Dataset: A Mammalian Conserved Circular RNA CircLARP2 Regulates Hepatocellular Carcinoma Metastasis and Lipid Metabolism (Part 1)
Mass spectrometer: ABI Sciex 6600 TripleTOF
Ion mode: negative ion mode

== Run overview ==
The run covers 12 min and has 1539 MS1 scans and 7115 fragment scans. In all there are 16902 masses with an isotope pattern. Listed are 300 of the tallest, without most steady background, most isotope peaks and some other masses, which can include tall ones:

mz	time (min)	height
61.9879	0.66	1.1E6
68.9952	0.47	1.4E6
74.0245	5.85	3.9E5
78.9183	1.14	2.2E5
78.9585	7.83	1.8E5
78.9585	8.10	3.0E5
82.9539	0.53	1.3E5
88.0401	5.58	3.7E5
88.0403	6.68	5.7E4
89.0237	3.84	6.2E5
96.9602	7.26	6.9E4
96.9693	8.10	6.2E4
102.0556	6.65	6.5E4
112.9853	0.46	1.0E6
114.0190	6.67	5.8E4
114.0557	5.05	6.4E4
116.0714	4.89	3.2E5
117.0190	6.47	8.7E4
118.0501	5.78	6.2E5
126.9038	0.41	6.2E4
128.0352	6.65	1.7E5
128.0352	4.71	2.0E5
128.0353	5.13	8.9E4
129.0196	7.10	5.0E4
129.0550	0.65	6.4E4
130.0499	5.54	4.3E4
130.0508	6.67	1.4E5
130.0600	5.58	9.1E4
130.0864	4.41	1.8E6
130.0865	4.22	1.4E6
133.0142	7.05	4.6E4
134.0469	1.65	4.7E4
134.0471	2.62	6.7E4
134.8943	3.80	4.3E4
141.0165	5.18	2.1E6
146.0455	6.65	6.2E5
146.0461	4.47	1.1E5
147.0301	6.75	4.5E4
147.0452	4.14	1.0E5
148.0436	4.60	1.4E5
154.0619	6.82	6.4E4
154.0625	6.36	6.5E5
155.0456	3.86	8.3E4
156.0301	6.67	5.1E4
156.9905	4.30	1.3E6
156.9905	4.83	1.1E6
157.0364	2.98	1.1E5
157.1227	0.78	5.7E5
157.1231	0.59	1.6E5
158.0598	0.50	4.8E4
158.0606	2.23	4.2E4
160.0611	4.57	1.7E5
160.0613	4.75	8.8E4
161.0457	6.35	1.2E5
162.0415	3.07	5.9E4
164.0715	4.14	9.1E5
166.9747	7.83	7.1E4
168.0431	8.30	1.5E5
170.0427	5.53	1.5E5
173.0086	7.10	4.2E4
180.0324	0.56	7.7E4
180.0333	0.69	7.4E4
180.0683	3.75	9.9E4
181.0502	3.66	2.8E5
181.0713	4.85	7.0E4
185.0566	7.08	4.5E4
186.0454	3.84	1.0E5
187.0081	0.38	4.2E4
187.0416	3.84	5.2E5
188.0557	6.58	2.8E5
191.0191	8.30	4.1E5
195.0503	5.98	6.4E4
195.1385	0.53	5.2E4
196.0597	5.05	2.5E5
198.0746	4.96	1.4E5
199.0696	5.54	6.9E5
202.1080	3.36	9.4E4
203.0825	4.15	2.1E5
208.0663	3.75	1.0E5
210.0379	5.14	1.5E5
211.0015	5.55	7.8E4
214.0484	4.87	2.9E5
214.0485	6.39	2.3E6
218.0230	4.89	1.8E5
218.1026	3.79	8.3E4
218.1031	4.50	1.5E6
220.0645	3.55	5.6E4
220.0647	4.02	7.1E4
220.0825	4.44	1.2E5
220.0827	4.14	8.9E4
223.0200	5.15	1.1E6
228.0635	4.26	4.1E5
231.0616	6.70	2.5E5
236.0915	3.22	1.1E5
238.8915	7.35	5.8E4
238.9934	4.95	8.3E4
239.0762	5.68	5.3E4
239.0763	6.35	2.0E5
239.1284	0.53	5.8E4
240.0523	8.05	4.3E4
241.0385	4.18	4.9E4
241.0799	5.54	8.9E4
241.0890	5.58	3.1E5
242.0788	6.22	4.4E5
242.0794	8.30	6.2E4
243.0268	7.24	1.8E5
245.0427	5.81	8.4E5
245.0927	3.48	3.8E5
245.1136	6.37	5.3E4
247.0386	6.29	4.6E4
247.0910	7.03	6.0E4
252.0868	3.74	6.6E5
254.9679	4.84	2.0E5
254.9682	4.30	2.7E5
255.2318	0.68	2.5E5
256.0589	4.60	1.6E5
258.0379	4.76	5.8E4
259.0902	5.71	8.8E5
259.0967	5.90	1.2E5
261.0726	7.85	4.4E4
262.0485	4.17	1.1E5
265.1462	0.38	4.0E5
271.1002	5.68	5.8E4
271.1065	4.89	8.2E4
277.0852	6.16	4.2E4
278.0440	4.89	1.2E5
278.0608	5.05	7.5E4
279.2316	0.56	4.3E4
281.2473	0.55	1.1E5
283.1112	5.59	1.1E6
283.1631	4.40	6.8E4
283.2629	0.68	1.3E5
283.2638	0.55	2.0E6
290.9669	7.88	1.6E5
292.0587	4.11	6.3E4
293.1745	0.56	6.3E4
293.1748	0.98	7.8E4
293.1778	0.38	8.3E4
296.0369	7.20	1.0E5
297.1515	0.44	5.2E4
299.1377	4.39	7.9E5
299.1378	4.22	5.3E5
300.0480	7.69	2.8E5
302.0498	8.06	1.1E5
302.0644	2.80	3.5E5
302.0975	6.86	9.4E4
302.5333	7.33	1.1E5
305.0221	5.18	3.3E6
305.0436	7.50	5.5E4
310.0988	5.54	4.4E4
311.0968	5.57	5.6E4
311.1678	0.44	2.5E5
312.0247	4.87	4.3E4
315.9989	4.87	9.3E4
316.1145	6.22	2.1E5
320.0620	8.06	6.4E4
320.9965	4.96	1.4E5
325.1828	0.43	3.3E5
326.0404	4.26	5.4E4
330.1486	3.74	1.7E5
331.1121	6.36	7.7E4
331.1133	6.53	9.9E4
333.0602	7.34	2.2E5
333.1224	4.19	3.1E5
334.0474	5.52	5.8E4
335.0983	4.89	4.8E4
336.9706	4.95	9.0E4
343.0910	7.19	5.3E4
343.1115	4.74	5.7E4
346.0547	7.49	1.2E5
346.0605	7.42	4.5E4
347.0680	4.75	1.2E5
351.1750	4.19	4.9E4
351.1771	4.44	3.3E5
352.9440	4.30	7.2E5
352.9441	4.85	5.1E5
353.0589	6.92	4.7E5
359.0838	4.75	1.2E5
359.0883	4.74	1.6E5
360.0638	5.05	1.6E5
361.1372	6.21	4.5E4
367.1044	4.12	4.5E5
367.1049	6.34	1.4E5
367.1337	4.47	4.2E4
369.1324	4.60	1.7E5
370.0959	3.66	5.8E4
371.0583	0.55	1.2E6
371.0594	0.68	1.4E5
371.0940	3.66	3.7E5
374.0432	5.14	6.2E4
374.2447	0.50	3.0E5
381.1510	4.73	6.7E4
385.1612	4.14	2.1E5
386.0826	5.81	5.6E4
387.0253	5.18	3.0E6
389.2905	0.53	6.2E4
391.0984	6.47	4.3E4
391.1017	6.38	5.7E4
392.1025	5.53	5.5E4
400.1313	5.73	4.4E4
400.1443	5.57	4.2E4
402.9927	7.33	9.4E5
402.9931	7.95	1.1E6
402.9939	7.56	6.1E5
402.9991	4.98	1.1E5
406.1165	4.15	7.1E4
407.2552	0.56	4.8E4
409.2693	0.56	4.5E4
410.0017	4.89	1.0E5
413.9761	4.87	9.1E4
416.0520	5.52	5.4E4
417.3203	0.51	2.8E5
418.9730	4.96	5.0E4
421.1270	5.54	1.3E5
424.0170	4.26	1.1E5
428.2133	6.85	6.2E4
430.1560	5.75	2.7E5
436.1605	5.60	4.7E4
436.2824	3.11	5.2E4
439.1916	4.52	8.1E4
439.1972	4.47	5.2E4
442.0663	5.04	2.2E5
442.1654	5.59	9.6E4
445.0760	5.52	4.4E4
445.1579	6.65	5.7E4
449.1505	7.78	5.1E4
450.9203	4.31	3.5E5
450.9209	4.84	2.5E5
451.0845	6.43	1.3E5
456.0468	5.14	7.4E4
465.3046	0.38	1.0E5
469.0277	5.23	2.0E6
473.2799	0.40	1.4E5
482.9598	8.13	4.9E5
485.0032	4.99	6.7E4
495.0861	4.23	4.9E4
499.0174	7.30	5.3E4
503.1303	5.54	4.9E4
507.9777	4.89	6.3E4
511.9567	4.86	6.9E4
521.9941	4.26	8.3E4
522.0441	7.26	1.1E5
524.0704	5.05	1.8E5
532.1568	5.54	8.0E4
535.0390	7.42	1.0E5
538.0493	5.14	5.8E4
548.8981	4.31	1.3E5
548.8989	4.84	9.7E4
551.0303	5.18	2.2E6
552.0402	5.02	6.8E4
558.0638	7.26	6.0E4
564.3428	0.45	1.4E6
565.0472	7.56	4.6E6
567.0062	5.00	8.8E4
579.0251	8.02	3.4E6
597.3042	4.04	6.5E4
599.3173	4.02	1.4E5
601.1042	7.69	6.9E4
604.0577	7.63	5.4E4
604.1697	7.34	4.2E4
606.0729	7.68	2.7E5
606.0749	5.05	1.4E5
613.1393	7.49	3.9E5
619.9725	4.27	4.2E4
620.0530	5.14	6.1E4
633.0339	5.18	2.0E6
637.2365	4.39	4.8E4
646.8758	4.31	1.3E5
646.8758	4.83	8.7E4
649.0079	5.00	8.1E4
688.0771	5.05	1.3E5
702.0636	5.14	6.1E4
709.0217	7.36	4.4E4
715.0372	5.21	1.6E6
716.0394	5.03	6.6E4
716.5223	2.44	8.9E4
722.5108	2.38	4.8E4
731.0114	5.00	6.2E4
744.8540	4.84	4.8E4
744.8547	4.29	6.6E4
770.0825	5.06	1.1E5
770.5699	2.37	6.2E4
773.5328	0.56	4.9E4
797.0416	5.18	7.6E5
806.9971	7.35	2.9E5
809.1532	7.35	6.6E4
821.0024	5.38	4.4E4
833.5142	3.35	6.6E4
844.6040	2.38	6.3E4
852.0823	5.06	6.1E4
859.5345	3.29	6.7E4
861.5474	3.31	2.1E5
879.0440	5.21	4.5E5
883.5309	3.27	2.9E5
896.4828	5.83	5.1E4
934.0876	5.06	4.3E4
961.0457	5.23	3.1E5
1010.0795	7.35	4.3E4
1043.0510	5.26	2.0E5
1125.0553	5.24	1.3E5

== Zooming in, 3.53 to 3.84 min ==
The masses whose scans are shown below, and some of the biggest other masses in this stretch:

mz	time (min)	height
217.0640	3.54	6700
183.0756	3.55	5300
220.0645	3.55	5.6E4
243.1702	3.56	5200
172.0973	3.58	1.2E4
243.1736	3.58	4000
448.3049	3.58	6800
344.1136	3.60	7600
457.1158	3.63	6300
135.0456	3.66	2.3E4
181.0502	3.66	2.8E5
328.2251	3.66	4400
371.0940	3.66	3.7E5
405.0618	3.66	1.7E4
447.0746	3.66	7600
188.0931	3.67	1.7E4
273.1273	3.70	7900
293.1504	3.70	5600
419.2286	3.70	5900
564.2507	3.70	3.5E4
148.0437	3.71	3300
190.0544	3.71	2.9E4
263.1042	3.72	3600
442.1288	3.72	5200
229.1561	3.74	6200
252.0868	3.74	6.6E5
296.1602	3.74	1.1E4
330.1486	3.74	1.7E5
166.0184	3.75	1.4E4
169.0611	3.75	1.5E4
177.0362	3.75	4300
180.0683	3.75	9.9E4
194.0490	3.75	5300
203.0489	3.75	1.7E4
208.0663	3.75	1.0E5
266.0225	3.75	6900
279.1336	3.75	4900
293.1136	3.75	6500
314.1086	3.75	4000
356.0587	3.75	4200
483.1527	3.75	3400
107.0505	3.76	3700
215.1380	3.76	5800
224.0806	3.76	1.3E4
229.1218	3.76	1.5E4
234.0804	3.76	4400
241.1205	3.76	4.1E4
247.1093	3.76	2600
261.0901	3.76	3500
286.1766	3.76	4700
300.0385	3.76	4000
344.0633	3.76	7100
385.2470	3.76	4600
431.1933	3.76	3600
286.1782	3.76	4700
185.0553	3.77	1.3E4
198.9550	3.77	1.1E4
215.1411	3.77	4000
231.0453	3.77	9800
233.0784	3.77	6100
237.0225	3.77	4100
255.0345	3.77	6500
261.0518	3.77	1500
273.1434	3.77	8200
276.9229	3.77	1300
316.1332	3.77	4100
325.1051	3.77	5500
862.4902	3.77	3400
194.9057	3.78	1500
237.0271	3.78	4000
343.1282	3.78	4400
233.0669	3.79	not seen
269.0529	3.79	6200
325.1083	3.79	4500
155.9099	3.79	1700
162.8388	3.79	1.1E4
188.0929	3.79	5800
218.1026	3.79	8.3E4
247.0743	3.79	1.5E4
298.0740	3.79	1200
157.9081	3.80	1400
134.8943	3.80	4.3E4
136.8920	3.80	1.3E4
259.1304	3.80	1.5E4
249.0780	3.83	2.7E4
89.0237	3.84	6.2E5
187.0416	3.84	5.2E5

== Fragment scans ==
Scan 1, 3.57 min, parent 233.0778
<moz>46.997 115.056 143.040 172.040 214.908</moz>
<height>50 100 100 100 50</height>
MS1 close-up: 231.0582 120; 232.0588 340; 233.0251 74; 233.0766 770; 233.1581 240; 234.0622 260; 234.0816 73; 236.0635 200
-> Likely formula C9H16N2O3S ([M-H]-, ion C9H15N2O3S-). What was isolated is the M+2 isotope of that ion. Estimated probability 0.72.

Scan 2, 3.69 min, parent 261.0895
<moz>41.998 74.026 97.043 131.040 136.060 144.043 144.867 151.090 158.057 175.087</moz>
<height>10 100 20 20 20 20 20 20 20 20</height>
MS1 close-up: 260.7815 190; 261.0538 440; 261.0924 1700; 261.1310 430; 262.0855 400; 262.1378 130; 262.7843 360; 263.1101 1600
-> Small ions: 74.026 C2H4NO2-. No confident formula. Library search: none.

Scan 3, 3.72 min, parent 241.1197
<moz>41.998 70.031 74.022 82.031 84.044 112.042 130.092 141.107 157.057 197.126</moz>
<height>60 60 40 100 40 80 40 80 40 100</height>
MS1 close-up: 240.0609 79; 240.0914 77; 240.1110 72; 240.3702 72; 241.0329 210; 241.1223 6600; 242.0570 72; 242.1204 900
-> Ion formula C11H17N2O4-; adduct and structure open. This scan alone may not settle the call. Some main peaks are unassigned, so the spectrum may be mixed.

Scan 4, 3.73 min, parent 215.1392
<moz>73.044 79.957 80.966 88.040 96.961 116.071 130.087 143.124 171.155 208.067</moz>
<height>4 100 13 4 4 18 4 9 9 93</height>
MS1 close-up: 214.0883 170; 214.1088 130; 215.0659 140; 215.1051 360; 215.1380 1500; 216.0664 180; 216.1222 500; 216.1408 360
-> Tentative composition C10H19N2O3-. This scan alone may not settle the call. Some main peaks are unassigned, so the spectrum may be mixed.

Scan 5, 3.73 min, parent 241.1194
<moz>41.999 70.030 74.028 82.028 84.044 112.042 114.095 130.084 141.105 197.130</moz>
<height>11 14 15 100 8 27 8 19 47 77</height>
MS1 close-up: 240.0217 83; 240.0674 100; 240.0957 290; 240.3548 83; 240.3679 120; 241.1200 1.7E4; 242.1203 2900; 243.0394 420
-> Ion formula C11H17N2O4-; adduct and structure open. This scan alone may not settle the call.

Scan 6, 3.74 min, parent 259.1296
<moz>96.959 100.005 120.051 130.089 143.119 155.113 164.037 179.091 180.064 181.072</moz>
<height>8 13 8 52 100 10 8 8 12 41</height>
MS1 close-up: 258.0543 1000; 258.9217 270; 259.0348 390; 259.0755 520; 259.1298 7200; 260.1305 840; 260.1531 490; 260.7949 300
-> Likely formula C11H20N2O5 ([M-H]-, ion C11H19N2O5-). Estimated probability 0.90. Likely class: Carboxylic acids and derivatives.
Peak assignments:
- 143.119: C7H15N2O-
- 100.005: C3H2NO3-

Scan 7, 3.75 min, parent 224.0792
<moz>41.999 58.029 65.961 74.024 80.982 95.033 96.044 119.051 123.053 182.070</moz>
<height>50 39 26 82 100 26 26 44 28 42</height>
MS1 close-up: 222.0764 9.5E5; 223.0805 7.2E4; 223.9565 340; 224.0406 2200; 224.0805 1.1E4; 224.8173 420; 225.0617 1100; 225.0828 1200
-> Small ions: 74.024 C2H4NO2-, 58.029 C2H4NO-. No confident formula. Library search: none.

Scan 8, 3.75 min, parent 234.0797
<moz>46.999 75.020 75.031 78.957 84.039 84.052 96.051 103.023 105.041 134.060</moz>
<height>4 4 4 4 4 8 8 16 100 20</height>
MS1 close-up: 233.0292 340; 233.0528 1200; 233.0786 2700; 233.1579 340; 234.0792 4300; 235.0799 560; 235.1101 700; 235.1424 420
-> Ion formula C9H16NO4S-; adduct and structure open. This scan alone may not settle the call. Some main peaks are unassigned, so the spectrum may be mixed.

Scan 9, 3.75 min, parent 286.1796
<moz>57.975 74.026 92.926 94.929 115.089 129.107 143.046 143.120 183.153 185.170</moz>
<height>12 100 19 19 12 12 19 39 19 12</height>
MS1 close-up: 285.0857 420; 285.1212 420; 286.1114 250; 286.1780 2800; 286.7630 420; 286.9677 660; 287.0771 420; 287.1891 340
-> Small ions: 143.120 C7H15N2O-, 74.026 C2H4NO2-. No confident formula. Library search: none.

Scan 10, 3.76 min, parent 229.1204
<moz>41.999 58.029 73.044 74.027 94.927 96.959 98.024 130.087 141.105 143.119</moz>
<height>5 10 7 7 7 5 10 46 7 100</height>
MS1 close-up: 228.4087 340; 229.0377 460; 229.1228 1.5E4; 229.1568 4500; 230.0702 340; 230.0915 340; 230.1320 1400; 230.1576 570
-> Likely formula C10H18N2O4 ([M-H]-, ion C10H17N2O4-). Estimated probability 0.94. Likely class: Carboxylic acids and derivatives.
Peak assignments:
- 143.119: C7H15N2O- (loss of C3H2O3)
- 130.087: C6H12NO2- (loss of C4H5NO2)
- 98.024: C4H4NO2-
- 58.029: C2H4NO-
- 41.999: CNO-

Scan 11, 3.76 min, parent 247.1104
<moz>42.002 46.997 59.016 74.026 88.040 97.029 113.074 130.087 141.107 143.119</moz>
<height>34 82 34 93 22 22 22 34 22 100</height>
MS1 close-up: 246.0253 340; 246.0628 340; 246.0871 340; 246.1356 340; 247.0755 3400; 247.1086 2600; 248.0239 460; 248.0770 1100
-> Small ions: 88.040 C3H6NO2-, 74.026 C2H4NO2-. Ranked ion formulas (unconfirmed): C10H19N2O3S- 0.20. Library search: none. The spectrum may be mixed.

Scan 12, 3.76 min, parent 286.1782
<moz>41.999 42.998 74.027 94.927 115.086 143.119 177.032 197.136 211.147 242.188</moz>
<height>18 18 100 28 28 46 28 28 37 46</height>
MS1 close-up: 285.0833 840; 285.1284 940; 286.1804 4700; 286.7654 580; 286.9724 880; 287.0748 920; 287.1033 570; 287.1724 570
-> Neutral losses: CO2 to 242.188, C2H5NO2 to 211.147. No confident formula. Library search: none.

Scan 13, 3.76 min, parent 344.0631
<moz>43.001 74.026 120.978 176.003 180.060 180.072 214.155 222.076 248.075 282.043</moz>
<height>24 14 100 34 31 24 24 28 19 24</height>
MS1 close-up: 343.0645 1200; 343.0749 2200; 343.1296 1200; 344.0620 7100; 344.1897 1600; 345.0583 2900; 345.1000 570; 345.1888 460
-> Small ions: 74.026 C2H4NO2-. No confident formula. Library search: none.

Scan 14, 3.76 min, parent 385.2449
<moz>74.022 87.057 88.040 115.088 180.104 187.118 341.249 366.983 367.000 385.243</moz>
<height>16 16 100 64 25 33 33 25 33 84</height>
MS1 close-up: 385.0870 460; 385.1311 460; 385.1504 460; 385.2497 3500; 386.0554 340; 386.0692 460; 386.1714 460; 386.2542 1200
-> Tentative composition C18H33N4O5-. Estimated probability 0.61.
Peak assignments:
- 385.243: C18H33N4O5- (precursor)
- 180.104: C10H14NO2-
- 115.088: C5H11N2O-
- 88.040: C3H6NO2-
- 87.057: C3H7N2O-

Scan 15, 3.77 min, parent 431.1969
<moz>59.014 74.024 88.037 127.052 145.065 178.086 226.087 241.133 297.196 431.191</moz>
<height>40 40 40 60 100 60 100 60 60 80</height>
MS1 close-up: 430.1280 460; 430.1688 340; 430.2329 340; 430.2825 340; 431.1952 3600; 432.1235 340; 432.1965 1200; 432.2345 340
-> Small ions: 74.024 C2H4NO2-, 59.014 C2H3O2-. No confident formula. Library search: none.

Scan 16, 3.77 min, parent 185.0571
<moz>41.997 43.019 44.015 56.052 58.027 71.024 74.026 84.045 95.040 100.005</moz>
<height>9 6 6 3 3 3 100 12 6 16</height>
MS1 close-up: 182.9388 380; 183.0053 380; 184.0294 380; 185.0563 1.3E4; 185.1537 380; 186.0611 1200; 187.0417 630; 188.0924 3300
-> Ion formula C7H9N2O4-; adduct and structure open. Estimated probability 0.98. Likely class: Carboxylic acids and derivatives.
Peak assignments:
- 100.005: C3H2NO3- (loss of C4H7NO)
- 84.045: C4H6NO-
- 74.026: C2H4NO2-
- 44.015: CH2NO-
- 43.019: C2H3O-

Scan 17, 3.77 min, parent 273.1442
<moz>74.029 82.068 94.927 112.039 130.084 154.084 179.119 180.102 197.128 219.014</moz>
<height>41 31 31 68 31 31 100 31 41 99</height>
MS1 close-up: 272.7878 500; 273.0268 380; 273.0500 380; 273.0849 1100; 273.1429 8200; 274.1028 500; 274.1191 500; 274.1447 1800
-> No confident formula. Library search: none.

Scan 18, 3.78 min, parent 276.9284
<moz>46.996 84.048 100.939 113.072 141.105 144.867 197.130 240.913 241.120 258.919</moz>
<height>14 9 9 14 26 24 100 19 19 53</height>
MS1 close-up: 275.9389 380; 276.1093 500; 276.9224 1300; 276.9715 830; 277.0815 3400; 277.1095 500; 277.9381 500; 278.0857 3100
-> Neutral losses: H2O to 258.919. No confident formula. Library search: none.

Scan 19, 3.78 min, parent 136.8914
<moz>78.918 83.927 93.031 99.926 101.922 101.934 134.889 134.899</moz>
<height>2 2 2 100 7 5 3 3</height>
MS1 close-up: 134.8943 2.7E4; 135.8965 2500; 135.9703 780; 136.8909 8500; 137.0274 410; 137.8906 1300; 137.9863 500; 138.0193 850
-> Reads as inorganic or metal-containing ion. Estimated probability 0.80.

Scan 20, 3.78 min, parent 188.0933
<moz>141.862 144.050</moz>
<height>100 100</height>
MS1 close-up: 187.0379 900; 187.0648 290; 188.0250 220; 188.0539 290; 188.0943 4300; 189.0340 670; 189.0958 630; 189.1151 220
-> Tentative composition C8H14NO4-. This scan alone may not settle the call. Some main peaks are unassigned, so the spectrum may be mixed.

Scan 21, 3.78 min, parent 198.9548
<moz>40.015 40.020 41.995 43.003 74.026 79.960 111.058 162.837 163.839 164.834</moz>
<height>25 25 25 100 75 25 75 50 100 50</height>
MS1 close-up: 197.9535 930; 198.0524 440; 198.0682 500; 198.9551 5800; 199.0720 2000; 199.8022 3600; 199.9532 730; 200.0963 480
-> No confident formula. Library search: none.

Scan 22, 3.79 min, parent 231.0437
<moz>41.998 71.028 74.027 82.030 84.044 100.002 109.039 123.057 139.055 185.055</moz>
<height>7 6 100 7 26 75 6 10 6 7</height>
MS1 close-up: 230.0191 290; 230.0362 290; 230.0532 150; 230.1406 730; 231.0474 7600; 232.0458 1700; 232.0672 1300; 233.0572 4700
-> Likely formula C8H12N2O4S ([M-H]-, ion C8H11N2O4S-). Some main peaks are unassigned, so the spectrum may be mixed.

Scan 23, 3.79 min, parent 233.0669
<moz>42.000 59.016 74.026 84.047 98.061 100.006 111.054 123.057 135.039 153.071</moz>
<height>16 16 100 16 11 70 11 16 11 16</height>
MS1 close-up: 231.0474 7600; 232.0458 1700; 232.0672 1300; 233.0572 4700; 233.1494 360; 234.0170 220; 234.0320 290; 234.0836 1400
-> Small ions: 84.047 C4H6NO-, 74.026 C2H4NO2-. Ranked ion formulas (unconfirmed): C10H9N4O3- 0.15. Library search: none.

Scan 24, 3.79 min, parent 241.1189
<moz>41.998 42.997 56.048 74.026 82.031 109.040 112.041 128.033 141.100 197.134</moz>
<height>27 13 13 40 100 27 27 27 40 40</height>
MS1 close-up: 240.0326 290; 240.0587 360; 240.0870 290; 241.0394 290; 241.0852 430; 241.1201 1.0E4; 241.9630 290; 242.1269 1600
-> Ion formula C11H17N2O4-; adduct and structure open. This scan alone may not settle the call. Some main peaks are unassigned, so the spectrum may be mixed.

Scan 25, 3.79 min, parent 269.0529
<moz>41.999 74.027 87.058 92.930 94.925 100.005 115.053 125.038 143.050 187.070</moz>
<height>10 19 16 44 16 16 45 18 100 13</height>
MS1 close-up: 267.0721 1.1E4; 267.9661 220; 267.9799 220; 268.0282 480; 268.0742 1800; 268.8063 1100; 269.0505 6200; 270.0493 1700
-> Ion formula C8H14ClN2O6-; adduct and structure open. This scan alone may not settle the call.

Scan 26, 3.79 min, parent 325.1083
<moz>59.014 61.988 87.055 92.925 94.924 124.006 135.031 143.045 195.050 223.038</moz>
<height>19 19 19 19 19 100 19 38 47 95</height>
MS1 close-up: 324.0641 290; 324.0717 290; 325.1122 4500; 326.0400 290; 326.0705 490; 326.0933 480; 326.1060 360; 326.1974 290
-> Small ions: 87.055 C3H7N2O-, 59.014 C2H3O2-. No confident formula. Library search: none.

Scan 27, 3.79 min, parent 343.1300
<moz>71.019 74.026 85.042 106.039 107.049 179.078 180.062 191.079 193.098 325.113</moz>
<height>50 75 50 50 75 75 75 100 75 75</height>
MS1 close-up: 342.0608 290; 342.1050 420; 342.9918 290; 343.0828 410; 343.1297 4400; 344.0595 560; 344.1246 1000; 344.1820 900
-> [M-H]- of C18H20N2O5; a weak lead is Tyr-Tyr, NC(Cc1ccc(O)cc1)C(=O)NC(Cc1ccc(O)cc1)C(=O)O or something close to it. Some main peaks are unassigned, so the spectrum may be mixed.

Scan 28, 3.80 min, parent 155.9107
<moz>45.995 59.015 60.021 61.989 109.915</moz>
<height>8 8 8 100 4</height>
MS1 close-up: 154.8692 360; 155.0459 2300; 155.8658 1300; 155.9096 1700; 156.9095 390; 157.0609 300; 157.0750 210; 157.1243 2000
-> Reads as inorganic or metal-containing ion. This scan alone may not settle the call. Estimated probability 0.73. The spectrum may be mixed.

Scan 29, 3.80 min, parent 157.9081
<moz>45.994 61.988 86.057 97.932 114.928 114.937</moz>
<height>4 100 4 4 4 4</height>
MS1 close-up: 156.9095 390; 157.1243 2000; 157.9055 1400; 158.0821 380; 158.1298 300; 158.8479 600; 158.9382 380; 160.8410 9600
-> Reads as inorganic or metal-containing ion. Estimated probability 0.65. The spectrum may be mixed.

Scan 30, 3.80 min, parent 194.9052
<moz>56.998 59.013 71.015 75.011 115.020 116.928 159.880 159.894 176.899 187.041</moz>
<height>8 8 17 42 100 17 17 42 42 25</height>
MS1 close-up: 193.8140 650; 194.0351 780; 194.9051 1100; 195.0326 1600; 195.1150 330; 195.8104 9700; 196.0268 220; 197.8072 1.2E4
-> Reads as inorganic or metal-containing ion. This scan alone may not settle the call. Estimated probability 0.78. The spectrum may be mixed.

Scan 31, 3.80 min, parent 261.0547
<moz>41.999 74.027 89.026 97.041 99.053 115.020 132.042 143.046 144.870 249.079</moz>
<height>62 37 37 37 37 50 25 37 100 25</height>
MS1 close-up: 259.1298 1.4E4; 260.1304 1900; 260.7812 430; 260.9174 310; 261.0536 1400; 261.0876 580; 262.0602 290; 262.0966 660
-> Small ions: 97.041 C4H5N2O-. No confident formula. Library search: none. The spectrum may be mixed.

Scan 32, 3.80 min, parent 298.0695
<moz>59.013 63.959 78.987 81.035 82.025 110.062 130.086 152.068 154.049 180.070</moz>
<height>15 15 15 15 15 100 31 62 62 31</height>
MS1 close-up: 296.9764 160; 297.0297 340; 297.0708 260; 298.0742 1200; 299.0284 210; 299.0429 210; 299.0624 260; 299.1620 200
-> Small ions: 110.062 C6H8NO-, 81.035 C5H5O-, 59.013 C2H3O2-. No confident formula. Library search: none.

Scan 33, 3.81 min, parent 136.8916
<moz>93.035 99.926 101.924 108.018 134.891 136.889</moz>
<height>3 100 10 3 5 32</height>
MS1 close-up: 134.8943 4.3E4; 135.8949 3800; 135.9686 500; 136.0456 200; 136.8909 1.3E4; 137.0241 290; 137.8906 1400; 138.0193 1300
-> Reads as inorganic or metal-containing ion. Estimated probability 0.80.

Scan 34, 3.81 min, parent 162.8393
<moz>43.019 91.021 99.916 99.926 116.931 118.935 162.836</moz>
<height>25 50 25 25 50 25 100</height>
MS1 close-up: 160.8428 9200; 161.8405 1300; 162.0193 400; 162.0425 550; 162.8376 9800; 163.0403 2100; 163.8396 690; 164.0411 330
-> Reads as inorganic or metal-containing ion. Estimated probability 0.65.

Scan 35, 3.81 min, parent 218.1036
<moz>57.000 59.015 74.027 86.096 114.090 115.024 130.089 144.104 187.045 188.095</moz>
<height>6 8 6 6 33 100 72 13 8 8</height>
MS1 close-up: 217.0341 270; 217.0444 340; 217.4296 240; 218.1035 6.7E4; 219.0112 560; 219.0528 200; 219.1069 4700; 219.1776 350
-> Likely formula C9H17NO5 ([M-H]-, ion C9H16NO5-). Some main peaks are unassigned, so the spectrum may be mixed.

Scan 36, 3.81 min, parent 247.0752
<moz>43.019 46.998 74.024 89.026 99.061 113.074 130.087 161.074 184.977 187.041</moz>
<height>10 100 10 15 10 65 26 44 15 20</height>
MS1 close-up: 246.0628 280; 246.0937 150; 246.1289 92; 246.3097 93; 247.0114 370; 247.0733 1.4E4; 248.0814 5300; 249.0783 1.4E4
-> Neutral losses: C3H2O3 to 161.074. Small ions: 74.024 C2H4NO2-, 43.019 C2H3O-. No confident formula. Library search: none.

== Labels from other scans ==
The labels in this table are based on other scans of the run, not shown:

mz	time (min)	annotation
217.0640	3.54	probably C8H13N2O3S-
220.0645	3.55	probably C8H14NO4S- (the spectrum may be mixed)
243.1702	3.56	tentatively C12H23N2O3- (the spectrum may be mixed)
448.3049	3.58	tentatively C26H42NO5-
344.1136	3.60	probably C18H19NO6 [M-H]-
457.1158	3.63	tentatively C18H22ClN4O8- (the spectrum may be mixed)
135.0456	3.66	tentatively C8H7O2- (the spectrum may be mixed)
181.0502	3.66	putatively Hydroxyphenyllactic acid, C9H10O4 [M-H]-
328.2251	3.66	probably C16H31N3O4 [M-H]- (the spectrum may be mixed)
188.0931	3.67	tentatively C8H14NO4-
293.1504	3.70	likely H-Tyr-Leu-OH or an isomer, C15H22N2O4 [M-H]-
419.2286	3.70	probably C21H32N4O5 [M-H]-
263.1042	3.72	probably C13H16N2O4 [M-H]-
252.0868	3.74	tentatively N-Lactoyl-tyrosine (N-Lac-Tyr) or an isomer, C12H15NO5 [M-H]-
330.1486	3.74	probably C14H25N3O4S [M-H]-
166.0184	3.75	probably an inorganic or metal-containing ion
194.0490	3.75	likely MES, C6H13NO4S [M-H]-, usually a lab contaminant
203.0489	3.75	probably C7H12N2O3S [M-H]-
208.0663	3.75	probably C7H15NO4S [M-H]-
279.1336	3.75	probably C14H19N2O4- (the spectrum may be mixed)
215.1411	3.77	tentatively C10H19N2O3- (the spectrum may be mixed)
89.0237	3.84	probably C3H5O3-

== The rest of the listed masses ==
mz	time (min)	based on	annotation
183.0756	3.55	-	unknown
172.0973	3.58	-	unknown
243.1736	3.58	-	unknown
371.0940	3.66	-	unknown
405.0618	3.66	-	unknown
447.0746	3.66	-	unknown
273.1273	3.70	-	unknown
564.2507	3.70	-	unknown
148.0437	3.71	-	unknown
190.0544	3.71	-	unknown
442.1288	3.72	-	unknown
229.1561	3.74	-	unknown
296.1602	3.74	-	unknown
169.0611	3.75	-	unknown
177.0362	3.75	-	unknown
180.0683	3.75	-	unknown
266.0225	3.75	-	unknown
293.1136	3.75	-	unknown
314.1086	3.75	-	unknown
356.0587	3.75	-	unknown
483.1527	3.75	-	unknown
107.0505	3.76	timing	probably an in-source fragment of the molecule that gives 343.1282 (tentatively Tyr-Tyr or an isomer)
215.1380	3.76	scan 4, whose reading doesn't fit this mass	unknown
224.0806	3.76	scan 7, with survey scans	probably an isotope peak of 222.0764
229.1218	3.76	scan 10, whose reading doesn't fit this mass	unknown
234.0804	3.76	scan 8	probably C9H16NO4S- (the spectrum may be mixed)
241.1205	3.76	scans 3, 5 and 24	probably C11H17N2O4- (the spectrum may be mixed)
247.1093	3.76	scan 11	unknown
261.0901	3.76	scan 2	unknown
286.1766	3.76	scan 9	unknown
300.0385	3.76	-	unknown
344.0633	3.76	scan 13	unknown
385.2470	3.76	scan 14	tentatively C18H33N4O5-
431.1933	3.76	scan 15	unknown
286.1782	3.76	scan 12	unknown
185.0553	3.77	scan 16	C7H9N2O4-
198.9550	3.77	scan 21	unknown
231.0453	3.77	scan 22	probably C8H12N2O4S [M-H]- (the spectrum may be mixed)
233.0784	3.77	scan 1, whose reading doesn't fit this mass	unknown
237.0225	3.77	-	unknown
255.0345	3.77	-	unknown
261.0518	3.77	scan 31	unknown
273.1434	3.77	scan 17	unknown
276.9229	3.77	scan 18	unknown
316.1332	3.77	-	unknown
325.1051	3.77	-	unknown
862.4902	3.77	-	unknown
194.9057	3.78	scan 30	probably an inorganic or metal-containing ion
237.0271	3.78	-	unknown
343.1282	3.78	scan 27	tentatively Tyr-Tyr or an isomer, C18H20N2O5 [M-H]- (the spectrum may be mixed)
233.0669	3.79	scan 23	unknown
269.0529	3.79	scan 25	probably C8H14ClN2O6-
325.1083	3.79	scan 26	unknown
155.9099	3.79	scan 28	probably an inorganic or metal-containing ion
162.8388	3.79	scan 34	probably an inorganic or metal-containing ion
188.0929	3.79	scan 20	tentatively C8H14NO4- (the spectrum may be mixed)
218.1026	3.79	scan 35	probably C9H17NO5 [M-H]- (the spectrum may be mixed)
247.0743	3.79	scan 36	unknown
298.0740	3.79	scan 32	unknown
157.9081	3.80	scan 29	probably an inorganic or metal-containing ion
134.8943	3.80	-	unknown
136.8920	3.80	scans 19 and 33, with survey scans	probably an isotope peak of 134.8943
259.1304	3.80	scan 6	probably C11H20N2O5 [M-H]-
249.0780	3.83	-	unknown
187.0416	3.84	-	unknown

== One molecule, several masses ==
- At 3.78 min, 2 masses probably come from one molecule, tentatively Tyr-Tyr or an isomer (C18H20N2O5): 343.1282 [M-H]- and 107.0505 fragment.